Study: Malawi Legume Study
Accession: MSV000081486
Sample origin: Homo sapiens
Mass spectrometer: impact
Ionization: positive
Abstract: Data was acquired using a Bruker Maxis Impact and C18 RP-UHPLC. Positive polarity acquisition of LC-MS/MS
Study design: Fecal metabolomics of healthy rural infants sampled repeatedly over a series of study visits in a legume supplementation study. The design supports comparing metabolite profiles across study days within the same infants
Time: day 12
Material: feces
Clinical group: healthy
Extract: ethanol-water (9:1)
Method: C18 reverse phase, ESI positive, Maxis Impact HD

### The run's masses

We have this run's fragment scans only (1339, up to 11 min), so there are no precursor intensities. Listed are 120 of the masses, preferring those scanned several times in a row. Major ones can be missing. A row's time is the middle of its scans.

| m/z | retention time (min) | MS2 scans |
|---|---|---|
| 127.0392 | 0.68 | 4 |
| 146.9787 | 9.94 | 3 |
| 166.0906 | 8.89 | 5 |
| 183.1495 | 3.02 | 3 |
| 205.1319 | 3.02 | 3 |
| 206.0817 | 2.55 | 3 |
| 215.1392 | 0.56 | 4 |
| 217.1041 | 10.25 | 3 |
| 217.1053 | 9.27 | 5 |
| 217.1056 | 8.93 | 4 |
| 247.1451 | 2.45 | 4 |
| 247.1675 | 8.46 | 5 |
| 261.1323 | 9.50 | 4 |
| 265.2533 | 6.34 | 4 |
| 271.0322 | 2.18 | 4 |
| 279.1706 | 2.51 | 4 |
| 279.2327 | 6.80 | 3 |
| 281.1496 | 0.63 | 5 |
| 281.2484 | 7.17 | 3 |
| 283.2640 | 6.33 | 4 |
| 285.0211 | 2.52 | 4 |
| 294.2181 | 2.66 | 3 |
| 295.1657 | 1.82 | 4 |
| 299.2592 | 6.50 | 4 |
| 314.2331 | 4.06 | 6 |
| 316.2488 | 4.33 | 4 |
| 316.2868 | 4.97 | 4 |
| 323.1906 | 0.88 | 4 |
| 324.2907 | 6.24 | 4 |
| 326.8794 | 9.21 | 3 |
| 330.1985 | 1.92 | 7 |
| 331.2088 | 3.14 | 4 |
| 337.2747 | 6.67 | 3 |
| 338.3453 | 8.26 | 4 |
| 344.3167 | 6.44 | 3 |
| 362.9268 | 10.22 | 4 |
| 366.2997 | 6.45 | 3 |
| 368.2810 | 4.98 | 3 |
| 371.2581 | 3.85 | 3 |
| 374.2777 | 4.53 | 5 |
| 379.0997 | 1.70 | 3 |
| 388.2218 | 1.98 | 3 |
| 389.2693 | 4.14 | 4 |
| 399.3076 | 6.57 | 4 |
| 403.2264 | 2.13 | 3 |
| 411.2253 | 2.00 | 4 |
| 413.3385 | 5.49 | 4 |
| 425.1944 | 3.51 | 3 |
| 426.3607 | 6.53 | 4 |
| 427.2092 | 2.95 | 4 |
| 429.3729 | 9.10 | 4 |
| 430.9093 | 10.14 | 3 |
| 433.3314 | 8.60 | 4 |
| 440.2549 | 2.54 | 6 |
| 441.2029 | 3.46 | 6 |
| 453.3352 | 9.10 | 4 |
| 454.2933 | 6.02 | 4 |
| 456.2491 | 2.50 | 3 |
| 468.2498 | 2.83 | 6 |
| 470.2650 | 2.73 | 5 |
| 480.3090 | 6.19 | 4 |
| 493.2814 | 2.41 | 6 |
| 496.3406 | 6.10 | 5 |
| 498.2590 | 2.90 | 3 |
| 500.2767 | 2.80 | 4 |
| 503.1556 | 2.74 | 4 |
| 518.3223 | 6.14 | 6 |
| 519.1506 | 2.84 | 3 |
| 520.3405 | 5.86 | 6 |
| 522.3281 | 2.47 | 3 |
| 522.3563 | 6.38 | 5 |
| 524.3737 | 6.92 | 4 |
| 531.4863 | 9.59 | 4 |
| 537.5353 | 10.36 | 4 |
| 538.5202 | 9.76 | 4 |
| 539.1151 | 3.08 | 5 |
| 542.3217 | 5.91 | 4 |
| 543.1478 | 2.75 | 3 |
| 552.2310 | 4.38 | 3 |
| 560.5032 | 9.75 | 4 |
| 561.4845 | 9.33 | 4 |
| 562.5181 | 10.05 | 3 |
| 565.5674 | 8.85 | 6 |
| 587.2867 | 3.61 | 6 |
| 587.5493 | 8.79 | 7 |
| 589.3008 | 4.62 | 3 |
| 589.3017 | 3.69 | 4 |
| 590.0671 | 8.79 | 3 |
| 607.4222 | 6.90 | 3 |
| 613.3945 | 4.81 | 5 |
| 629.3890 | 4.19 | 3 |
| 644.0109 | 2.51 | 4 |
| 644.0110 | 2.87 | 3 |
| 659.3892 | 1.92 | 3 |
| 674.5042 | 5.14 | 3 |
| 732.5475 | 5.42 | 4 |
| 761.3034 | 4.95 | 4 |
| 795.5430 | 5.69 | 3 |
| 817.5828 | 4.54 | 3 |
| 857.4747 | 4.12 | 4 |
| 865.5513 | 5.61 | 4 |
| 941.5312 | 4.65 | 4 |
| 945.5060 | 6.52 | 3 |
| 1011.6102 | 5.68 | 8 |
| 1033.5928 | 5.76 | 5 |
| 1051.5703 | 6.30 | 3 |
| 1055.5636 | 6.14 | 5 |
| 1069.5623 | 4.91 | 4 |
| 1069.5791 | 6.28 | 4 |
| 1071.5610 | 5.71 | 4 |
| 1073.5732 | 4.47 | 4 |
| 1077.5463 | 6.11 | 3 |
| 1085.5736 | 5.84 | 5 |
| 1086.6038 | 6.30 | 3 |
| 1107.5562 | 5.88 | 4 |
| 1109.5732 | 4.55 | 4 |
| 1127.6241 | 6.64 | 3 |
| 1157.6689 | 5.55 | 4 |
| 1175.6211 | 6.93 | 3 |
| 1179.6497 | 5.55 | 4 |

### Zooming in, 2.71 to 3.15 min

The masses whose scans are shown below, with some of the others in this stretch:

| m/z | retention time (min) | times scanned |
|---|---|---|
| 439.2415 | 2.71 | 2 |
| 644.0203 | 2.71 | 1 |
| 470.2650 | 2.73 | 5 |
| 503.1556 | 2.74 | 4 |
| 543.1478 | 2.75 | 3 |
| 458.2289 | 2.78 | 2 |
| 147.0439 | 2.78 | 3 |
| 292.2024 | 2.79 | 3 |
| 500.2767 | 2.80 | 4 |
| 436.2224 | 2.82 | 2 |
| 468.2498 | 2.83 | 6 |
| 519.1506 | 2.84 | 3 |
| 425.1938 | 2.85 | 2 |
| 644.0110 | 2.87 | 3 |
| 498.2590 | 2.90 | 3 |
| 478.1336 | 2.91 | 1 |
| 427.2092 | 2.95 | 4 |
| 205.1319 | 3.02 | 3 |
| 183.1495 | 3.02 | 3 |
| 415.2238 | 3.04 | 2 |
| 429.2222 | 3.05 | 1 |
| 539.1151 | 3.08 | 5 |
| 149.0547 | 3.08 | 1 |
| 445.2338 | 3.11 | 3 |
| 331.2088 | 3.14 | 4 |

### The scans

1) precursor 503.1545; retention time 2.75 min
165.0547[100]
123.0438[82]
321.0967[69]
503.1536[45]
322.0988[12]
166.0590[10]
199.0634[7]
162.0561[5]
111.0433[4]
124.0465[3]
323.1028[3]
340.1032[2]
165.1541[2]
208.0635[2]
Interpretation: Best ion formula, uncertain: C25H27O11+.
Peak assignments: m/z 123.0438 C7H7O2+ | m/z 165.0547 C9H9O3+ | m/z 321.0967 C16H17O7+ | m/z 503.1536 C25H27O11+ precursor

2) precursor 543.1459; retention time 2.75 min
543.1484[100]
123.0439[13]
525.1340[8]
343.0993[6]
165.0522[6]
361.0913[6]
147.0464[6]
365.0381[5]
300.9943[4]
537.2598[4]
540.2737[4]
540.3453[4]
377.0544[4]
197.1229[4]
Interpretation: Best ion formula, uncertain: C25H28NaO12+. A better scan would help confirm this.

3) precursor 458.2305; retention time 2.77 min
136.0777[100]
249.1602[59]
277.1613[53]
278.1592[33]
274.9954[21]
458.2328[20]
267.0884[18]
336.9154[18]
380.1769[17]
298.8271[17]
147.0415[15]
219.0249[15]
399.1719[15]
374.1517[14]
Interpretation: Likely formula C24H31N3O6 ([M+H]+, ion C24H32N3O6+).

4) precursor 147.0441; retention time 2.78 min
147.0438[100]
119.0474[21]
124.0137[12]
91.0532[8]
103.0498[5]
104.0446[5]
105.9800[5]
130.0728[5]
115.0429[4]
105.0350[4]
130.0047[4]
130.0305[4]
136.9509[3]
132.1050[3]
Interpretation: The ion is C9H7O2+. May be an in-source fragment.

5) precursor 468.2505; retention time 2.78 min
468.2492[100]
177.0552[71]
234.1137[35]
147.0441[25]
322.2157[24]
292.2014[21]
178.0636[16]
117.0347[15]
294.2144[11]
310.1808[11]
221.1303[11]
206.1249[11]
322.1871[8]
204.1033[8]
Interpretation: [M+H]+ of C26H33N3O5; a weak lead is COc1cc(C=CC(=O)NCCCCNCCCNC(=O)C=Cc2ccc(O)cc2)ccc1O or something close to it.
Peak assignments: m/z 117.0347 C8H5O+ | m/z 147.0441 C9H7O2+ | m/z 177.0552 C10H9O3+ | m/z 178.0636 C10H10O3+• | m/z 204.1033 C12H14NO2+ | m/z 234.1137 C13H16NO3+ | m/z 292.2014 C16H26N3O2+ | m/z 310.1808 C20H24NO2+ | m/z 322.1871 C17H26N2O4+• | m/z 322.2157 C22H28NO+ | m/z 468.2492 C26H34N3O5+ precursor
Candidates for C26H33N3O5 [M+H]+, with the chance of each: COc1cc(C=CC(=O)NCCCCNCCCNC(=O)C=Cc2ccc(O)cc2)ccc1O 9% | COc1cc(C=CC(=O)NCCCNCCCCNC(=O)C=Cc2ccc(O)cc2)ccc1O 7% | COc1cc(C=CC(=O)N(CCCN)CCCCNC(=O)C=Cc2ccc(O)cc2)ccc1O 7% | COc1cc(C=CC(=O)NCCCN(CCCCN)C(=O)C=Cc2ccc(O)cc2)ccc1O 5% | COc1cc(C=CC(=O)N(CCCCN)CCCNC(=O)C=Cc2ccc(O)cc2)ccc1O 5% | none of these 67%

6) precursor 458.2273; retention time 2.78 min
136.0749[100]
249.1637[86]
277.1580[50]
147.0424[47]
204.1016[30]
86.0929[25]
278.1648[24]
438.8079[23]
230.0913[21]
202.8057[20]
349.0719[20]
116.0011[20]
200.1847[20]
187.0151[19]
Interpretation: Best ion formula, uncertain: C24H32N3O6+.
Peak assignments: m/z 136.0749 C8H10NO+ | m/z 147.0424 C7H5N3O+• | m/z 204.1016 C12H14NO2+ | m/z 230.0913 C12H12N3O2+ | m/z 249.1637 C19H21+ | m/z 277.1580 C20H21O+ | m/z 278.1648 C18H20N3+
Candidates for C24H31N3O6 [M+H]+, with the chance of each: Tyr-Leu-Tyr, CC(C)CC(NC(=O)C(N)Cc1ccc(O)cc1)C(=O)NC(Cc1ccc(O)cc1)C(=O)O 14% | Tyr-Tyr-Leu, CC(C)CC(NC(=O)C(Cc1ccc(O)cc1)NC(=O)C(N)Cc1ccc(O)cc1)C(=O)O 6% | Leu-Tyr-Tyr, CC(C)CC(N)C(=O)NC(Cc1ccc(O)cc1)C(=O)NC(Cc1ccc(O)cc1)C(=O)O 5% | Tyr-Ile-Tyr, CCC(C)C(NC(=O)C(N)Cc1ccc(O)cc1)C(=O)NC(Cc1ccc(O)cc1)C(=O)O 5% | none of these 70%

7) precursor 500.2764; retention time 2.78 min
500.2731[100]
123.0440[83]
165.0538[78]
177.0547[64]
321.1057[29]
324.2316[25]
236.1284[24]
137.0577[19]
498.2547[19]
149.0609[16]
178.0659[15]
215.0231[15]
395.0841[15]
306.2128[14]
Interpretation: Best ion formula, uncertain: C27H38N3O6+.
Peak assignments: m/z 123.0440 C7H7O2+ | m/z 137.0577 C6H7N3O+• | m/z 149.0609 C9H9O2+ | m/z 165.0538 C9H9O3+ | m/z 177.0547 C10H9O3+ | m/z 178.0659 C13H8N+ | m/z 236.1284 C13H18NO3+ | m/z 321.1057 C15H17N2O6+ | m/z 324.2316 C22H30NO+ | m/z 500.2731 C27H38N3O6+ precursor

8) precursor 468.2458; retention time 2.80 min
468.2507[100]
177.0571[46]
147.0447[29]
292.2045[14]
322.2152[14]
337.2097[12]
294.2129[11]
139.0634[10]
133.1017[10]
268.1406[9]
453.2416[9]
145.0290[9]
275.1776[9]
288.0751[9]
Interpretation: Likely formula C26H33N3O5 ([M+H]+, ion C26H34N3O5+). A better scan would help confirm this.
Peak assignments: m/z 133.1017 C10H13+ | m/z 139.0634 C7H9NO2+• | m/z 145.0290 C9H5O2+ | m/z 147.0447 C9H7O2+ | m/z 177.0571 C13H7N+• | m/z 268.1406 C13H20N2O4+• | m/z 275.1776 C21H23+ | m/z 288.0751 C14H12N2O5+• | m/z 292.2045 C21H26N+ | m/z 322.2152 C22H28NO+ | m/z 337.2097 C18H29N2O4+ | m/z 468.2507 C26H34N3O5+ precursor
Candidates for C26H33N3O5 [M+H]+, with the chance of each: COc1cc(C=CC(=O)NCCCCNCCCNC(=O)C=Cc2ccc(O)cc2)ccc1O 36% | COc1cc(C=CC(=O)NCCCNCCCCNC(=O)C=Cc2ccc(O)cc2)ccc1O 10% | COc1cc(C=CC(=O)N(CCCCN)CCCNC(=O)C=Cc2ccc(O)cc2)ccc1O 7% | COc1cc(C=CC(=O)NCCCN(CCCCN)C(=O)C=Cc2ccc(O)cc2)ccc1O 6% | COc1cc(C=CC(=O)N(CCCN)CCCCNC(=O)C=Cc2ccc(O)cc2)ccc1O 5% | none of these 36%

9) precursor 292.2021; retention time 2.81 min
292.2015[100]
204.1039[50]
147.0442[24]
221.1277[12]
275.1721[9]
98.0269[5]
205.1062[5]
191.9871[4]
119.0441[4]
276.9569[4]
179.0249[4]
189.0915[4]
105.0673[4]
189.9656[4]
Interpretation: Best ion formula, uncertain: C16H26N3O2+. May be an in-source fragment.

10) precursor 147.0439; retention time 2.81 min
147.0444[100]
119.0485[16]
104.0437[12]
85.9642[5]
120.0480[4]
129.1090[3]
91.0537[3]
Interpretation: The ion is C9H7O2+. A better scan would help confirm this.

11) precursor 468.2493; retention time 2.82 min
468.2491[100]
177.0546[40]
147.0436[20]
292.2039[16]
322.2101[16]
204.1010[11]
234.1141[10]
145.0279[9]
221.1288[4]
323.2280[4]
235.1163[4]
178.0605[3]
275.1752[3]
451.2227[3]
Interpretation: [M+H]+ of C26H33N3O5; a weak lead is COc1cc(C=CC(=O)NCCCCN(CCCN)C(=O)C=Cc2ccc(O)cc2)ccc1O or something close to it.
Peak assignments: m/z 145.0279 C9H5O2+ | m/z 147.0436 C9H7O2+ | m/z 177.0546 C10H9O3+ | m/z 204.1010 C12H14NO2+ | m/z 221.1288 C12H17N2O2+ | m/z 234.1141 C13H16NO3+ | m/z 275.1752 C16H23N2O2+ | m/z 322.2101 C17H28N3O3+ | m/z 451.2227 C26H31N2O5+ (loss of NH3) | m/z 468.2491 C26H34N3O5+ precursor
Candidates for C26H33N3O5 [M+H]+, with the chance of each: COc1cc(C=CC(=O)NCCCCN(CCCN)C(=O)C=Cc2ccc(O)cc2)ccc1O 11% | COc1cc(C=CC(=O)NCCCCNCCCNC(=O)C=Cc2ccc(O)cc2)ccc1O 11% | COc1cc(C=CC(=O)N(CCCCN)CCCNC(=O)C=Cc2ccc(O)cc2)ccc1O 10% | COc1cc(C=CC(=O)NCCCNCCCCNC(=O)C=Cc2ccc(O)cc2)ccc1O 5% | none of these 63%

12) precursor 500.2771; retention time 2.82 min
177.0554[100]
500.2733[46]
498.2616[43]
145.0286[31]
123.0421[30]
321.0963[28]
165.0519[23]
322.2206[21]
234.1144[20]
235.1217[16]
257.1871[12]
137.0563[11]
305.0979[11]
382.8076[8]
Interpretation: Likely formula C27H37N3O6 ([M+H]+, ion C27H38N3O6+). A better scan would help confirm this.
Peak assignments: m/z 123.0421 C5H5N3O+• | m/z 137.0563 C3H9N2O4+ | m/z 145.0286 C9H5O2+ | m/z 165.0519 C4H9N2O5+ | m/z 177.0554 C10H9O3+ | m/z 234.1144 C16H14N2+• | m/z 235.1217 C16H15N2+ | m/z 257.1871 C13H25N2O3+ | m/z 321.0963 C14H15N3O6+• | m/z 322.2206 C15H32NO6+ | m/z 500.2733 C27H38N3O6+ precursor
Candidates for C27H37N3O6 [M+H]+, with the chance of each: COc1cc(C=CC(=O)NCCCCNCCCCNC(=O)CCc2ccc(O)c(O)c2)ccc1O (in silico) 11% | COc1cc(C=CC(=O)NCCCCNCCCNC(=O)CCc2ccc(O)c(OC)c2)ccc1O (in silico) 8% | none of these 81%

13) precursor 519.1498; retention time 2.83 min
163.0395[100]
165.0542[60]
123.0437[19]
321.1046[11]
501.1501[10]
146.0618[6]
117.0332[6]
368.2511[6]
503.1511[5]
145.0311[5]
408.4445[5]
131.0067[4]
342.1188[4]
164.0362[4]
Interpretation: Likely formula C25H26O12 ([M+H]+, ion C25H27O12+).
Peak assignments: m/z 117.0332 C8H5O+ | m/z 123.0437 C7H7O2+ | m/z 163.0395 C9H7O3+ | m/z 165.0542 C9H9O3+
Candidates for C25H26O12 [M+H]+, with the chance of each: Tungtungmadic acid, O=C(C=Cc1ccc(O)c(O)c1)OC1CC(O)(C(=O)O)CC(O)C1OC(=O)CCc1ccc(O)c(O)c1 14% | O=C(C=Cc1ccc(O)c(O)c1)OC1CC(COO)(OC(=O)C=Cc2ccc(O)c(O)c2)CC(O)C1O 6% | none of these 80%

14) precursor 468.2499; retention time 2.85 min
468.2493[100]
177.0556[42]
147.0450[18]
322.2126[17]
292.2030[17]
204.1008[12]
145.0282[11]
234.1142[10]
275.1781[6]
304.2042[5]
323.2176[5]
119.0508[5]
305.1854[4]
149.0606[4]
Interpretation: [M+H]+ of C26H33N3O5; a weak lead is COc1cc(C=CC(=O)NCCCCN(CCCN)C(=O)C=Cc2ccc(O)cc2)ccc1O or something close to it. Class: Cinnamic acids and derivatives.
Peak assignments: m/z 145.0282 C9H5O2+ | m/z 147.0450 C9H7O2+ | m/z 149.0606 C9H9O2+ | m/z 177.0556 C10H9O3+ | m/z 204.1008 C12H14NO2+ | m/z 234.1142 C13H16NO3+ | m/z 275.1781 C21H23+ | m/z 292.2030 C16H26N3O2+ | m/z 305.1854 C17H25N2O3+ | m/z 322.2126 C17H28N3O3+ | m/z 468.2493 C26H34N3O5+ precursor
Candidates for C26H33N3O5 [M+H]+, with the chance of each: COc1cc(C=CC(=O)NCCCCN(CCCN)C(=O)C=Cc2ccc(O)cc2)ccc1O 12% | COc1cc(C=CC(=O)NCCCCNCCCNC(=O)C=Cc2ccc(O)cc2)ccc1O 11% | COc1cc(C=CC(=O)N(CCCCN)CCCNC(=O)C=Cc2ccc(O)cc2)ccc1O 10% | COc1cc(C=CC(=O)NCCCNCCCCNC(=O)C=Cc2ccc(O)cc2)ccc1O 5% | none of these 62%

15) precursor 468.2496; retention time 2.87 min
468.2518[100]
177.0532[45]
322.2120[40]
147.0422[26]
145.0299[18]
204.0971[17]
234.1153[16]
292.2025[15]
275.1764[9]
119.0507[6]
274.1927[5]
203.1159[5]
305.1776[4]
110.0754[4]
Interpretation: [M+H]+ of C26H33N3O5; a weak lead is COc1cc(C=CC(=O)NCCCCNCCCNC(=O)C=Cc2ccc(O)cc2)ccc1O or something close to it.
Peak assignments: m/z 147.0422 C7H5N3O+• | m/z 204.0971 C7H14N3O4+ | m/z 234.1153 C16H14N2+• | m/z 275.1764 C16H23N2O2+ | m/z 292.2025 C16H26N3O2+ | m/z 322.2120 C17H28N3O3+ | m/z 468.2518 C26H34N3O5+ precursor
Candidates for C26H33N3O5 [M+H]+, with the chance of each: COc1cc(C=CC(=O)NCCCCNCCCNC(=O)C=Cc2ccc(O)cc2)ccc1O 18% | COc1cc(C=CC(=O)NCCCN(CCCCN)C(=O)C=Cc2ccc(O)cc2)ccc1O 13% | COc1cc(C=CC(=O)NCCCNCCCCNC(=O)C=Cc2ccc(O)cc2)ccc1O 10% | COc1cc(C=CC(=O)N(CCCCN)CCCNC(=O)C=Cc2ccc(O)cc2)ccc1O 8% | none of these 51%

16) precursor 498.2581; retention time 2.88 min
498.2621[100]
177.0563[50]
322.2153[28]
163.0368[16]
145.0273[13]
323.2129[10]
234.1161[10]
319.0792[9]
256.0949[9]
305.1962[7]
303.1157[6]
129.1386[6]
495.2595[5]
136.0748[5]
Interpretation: [M+H]+ of C27H35N3O6; a weak lead is Di-feruloyl-spermidine, COc1cc(C=CC(=O)NCCCCNCCCNC(=O)C=Cc2ccc(O)c(OC)c2)ccc1O or something close to it.
Peak assignments: m/z 129.1386 C7H17N2+ | m/z 136.0748 C8H10NO+ | m/z 163.0368 C7H5N3O2+• | m/z 177.0563 C13H7N+• | m/z 234.1161 C16H14N2+• | m/z 305.1962 C15H29O6+ | m/z 319.0792 C14H13N3O6+• | m/z 322.2153 C22H28NO+ | m/z 323.2129 C21H27N2O+ | m/z 498.2621 C27H36N3O6+ precursor
Candidates for C27H35N3O6 [M+H]+, with the chance of each: Di-feruloyl-spermidine, COc1cc(C=CC(=O)NCCCCNCCCNC(=O)C=Cc2ccc(O)c(OC)c2)ccc1O 23% | COc1cc(C=CC(=O)NCCCCN(CCCN)C(=O)C=Cc2ccc(O)c(OC)c2)ccc1O 7% | COc1cc(C=CC(=O)NCCCN(CCCCN)C(=O)C=Cc2ccc(O)c(OC)c2)ccc1O 4% | none of these 66%

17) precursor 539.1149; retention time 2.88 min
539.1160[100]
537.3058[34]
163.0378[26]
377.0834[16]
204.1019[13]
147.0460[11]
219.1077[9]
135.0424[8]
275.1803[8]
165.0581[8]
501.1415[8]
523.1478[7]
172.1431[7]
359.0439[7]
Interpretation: The ion is C25H24NaO12+. A better scan would help confirm this.

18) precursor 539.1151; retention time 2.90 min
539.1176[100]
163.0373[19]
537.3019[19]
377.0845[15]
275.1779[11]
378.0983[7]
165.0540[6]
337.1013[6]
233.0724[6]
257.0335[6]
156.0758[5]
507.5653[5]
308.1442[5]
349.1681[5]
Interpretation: Best ion formula, uncertain: C25H24NaO12+.

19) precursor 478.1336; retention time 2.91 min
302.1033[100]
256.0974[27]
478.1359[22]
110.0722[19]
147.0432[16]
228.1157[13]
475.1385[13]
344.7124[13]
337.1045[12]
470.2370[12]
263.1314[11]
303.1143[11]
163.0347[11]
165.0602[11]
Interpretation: Best ion formula, uncertain: C22H24NO11+. A better scan would help confirm this.
Peak assignments: m/z 147.0432 C9H7O2+ | m/z 228.1157 C15H16O2+• | m/z 256.0974 C15H14NO3+ | m/z 263.1314 C18H17NO+• | m/z 302.1033 C16H16NO5+ | m/z 337.1045 C20H17O5+ | m/z 478.1359 C22H24NO11+ precursor

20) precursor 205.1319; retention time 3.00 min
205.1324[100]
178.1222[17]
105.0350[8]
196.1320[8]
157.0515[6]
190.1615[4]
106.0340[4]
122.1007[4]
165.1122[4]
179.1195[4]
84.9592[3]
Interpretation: The ion is C10H18N2NaO+. A better scan would help confirm this.

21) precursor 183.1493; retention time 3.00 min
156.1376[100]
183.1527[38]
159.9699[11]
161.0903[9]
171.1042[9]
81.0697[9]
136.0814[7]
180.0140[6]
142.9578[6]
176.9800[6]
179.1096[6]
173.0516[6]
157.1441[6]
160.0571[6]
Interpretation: Best ion formula, uncertain: C10H19N2O+.
Peak assignments: m/z 81.0697 C6H9+ | m/z 156.1376 C9H18NO+ (loss of HCN)

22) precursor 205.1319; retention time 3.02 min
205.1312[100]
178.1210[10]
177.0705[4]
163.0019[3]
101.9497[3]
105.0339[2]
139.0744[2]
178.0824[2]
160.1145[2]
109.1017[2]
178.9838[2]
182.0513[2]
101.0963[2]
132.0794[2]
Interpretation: The ion is C10H18N2NaO+. A better scan would help confirm this.

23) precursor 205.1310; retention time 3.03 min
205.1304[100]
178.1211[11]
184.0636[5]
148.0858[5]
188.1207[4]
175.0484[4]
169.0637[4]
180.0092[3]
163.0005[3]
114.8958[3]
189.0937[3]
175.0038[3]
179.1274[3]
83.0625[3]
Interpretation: The ion is C10H18N2NaO+. A better scan would help confirm this.

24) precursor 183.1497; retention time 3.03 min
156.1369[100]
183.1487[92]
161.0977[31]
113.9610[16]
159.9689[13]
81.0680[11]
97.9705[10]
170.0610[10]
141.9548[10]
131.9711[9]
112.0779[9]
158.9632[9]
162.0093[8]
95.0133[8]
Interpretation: The ion is C10H19N2O+. A better scan would help confirm this.

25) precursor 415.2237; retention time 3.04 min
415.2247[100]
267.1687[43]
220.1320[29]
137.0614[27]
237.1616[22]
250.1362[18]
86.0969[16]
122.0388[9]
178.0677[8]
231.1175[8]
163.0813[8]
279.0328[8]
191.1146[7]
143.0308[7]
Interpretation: Likely formula C23H30N2O5 ([M+H]+, ion C23H31N2O5+). Class: Phenols. A better scan would help confirm this.
Peak assignments: m/z 86.0969 C5H12N+ | m/z 220.1320 C13H18NO2+ | m/z 237.1616 C13H21N2O2+ | m/z 250.1362 C18H18O+• | m/z 267.1687 C14H23N2O3+ | m/z 415.2247 C23H31N2O5+ precursor
Candidates for C23H30N2O5 [M+H]+, with the chance of each: COc1cc(CCC(=O)NCCCCNC(=O)CCc2ccc(O)cc2)ccc1O (in silico) 17% | none of these 83%

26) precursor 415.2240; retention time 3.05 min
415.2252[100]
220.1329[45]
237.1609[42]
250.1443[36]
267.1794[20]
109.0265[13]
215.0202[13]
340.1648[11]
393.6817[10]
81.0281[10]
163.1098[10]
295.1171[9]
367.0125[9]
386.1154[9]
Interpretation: Best ion formula, uncertain: C23H31N2O5+. A better scan would help confirm this.
Peak assignments: m/z 220.1329 C13H18NO2+ | m/z 237.1609 C13H21N2O2+ | m/z 250.1443 C14H20NO3+ | m/z 340.1648 C21H24O4+• | m/z 415.2252 C23H31N2O5+ precursor

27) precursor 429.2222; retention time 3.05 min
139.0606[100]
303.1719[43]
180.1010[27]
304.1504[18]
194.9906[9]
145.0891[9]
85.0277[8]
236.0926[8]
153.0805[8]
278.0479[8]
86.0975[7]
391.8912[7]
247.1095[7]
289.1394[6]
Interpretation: Best ion formula, uncertain: C21H29N6O4+. A better scan would help confirm this.
Peak assignments: m/z 85.0277 C4H5O2+ | m/z 86.0975 C5H12N+ | m/z 139.0606 C5H7N4O+ | m/z 180.1010 C10H14NO2+ | m/z 247.1095 C13H15N2O3+ | m/z 289.1394 C13H17N6O2+ | m/z 303.1719 C17H23N2O3+

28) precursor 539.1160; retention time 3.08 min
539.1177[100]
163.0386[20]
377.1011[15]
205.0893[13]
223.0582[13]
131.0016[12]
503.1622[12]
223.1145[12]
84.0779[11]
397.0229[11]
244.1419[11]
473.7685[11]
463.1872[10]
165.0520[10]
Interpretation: Best ion formula, uncertain: C25H24NaO12+.

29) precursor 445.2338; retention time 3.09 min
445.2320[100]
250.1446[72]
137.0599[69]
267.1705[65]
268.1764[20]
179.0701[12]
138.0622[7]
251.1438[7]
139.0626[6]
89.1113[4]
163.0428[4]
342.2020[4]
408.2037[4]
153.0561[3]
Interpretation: Tentatively JBIR-94, COc1cc(CCC(=O)NCCCCNC(=O)CCc2ccc(O)c(OC)c2)ccc1O (C24H32N2O6, [M+H]+). Class: Phenols.
Peak assignments: m/z 137.0599 C8H9O2+ | m/z 179.0701 C10H11O3+ | m/z 250.1446 C14H20NO3+ | m/z 251.1438 C18H19O+ | m/z 267.1705 C14H23N2O3+ | m/z 445.2320 C24H33N2O6+ precursor
Candidates for C24H32N2O6 [M+H]+, with the chance of each: JBIR-94, COc1cc(CCC(=O)NCCCCNC(=O)CCc2ccc(O)c(OC)c2)ccc1O 64% | none of these 36%

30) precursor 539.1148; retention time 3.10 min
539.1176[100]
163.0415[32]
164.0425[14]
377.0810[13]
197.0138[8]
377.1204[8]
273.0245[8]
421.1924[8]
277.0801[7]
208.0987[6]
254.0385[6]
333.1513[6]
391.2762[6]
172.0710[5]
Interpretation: The ion is C25H24NaO12+. A better scan would help confirm this.

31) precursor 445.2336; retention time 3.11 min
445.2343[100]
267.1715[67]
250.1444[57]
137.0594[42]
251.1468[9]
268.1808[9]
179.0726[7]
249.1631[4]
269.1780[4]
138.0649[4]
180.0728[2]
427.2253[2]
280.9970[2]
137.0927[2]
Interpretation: Tentatively JBIR-94, COc1cc(CCC(=O)NCCCCNC(=O)CCc2ccc(O)c(OC)c2)ccc1O (C24H32N2O6, [M+H]+).
Peak assignments: m/z 137.0594 C8H9O2+ | m/z 179.0726 C13H9N+• | m/z 249.1631 C19H21+ | m/z 250.1444 C14H20NO3+ | m/z 267.1715 C14H23N2O3+ | m/z 268.1808 C19H24O+• | m/z 445.2343 C24H33N2O6+ precursor
Candidates for C24H32N2O6 [M+H]+, with the chance of each: JBIR-94, COc1cc(CCC(=O)NCCCCNC(=O)CCc2ccc(O)c(OC)c2)ccc1O 66% | none of these 34%

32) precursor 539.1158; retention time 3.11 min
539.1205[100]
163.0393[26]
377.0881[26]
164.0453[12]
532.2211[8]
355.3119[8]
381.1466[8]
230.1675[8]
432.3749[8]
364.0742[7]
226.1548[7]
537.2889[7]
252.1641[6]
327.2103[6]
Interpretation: Likely formula C25H24O12 ([M+Na]+, ion C25H24NaO12+).

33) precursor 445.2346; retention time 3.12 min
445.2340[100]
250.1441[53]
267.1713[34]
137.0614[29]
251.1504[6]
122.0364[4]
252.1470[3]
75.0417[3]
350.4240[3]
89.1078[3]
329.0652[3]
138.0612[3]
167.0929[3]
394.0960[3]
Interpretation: The ion is C24H33N2O6+. A better scan would help confirm this.
Peak assignments: m/z 89.1078 C4H13N2+ | m/z 250.1441 C14H20NO3+ | m/z 267.1713 C14H23N2O3+ | m/z 445.2340 C24H33N2O6+ precursor
Candidates for C24H32N2O6 [M+H]+, with the chance of each: JBIR-94, COc1cc(CCC(=O)NCCCCNC(=O)CCc2ccc(O)c(OC)c2)ccc1O 33% | none of these 67%

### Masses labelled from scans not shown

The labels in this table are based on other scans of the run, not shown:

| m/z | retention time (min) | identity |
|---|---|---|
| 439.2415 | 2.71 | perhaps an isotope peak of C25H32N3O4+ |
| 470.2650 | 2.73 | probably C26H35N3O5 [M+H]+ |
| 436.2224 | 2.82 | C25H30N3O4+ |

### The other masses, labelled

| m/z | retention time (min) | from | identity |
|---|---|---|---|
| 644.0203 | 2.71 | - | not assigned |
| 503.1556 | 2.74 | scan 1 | tentatively C25H27O11+ |
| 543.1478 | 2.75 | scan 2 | tentatively C25H28NaO12+ |
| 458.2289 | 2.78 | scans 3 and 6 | probably C24H31N3O6 [M+H]+ |
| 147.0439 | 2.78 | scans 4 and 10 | probably C9H7O2+ |
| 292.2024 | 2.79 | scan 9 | tentatively C16H26N3O2+ |
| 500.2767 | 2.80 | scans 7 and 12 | probably C27H37N3O6 [M+H]+ |
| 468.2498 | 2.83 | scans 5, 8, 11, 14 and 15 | tentatively COc1cc(C=CC(=O)NCCCCNCCCNC(=O)C=Cc2ccc(O)cc2)ccc1O or an isomer, C26H33N3O5 [M+H]+ |
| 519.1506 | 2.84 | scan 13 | probably C25H26O12 [M+H]+ |
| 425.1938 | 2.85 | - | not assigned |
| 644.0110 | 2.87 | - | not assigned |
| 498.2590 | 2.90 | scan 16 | tentatively Di-feruloyl-spermidine or an isomer, C27H35N3O6 [M+H]+ |
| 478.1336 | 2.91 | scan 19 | tentatively C22H24NO11+ |
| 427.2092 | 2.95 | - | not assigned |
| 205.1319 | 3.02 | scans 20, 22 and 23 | probably C10H18N2NaO+ |
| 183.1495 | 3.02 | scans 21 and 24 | tentatively C10H19N2O+ |
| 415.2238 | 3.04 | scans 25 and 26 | probably C23H30N2O5 [M+H]+ |
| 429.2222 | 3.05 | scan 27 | tentatively C21H29N6O4+ |
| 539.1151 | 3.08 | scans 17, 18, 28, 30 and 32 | probably C25H24O12 [M+Na]+ |
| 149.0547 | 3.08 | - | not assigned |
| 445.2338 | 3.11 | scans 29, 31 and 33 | tentatively JBIR-94, C24H32N2O6 [M+H]+ |
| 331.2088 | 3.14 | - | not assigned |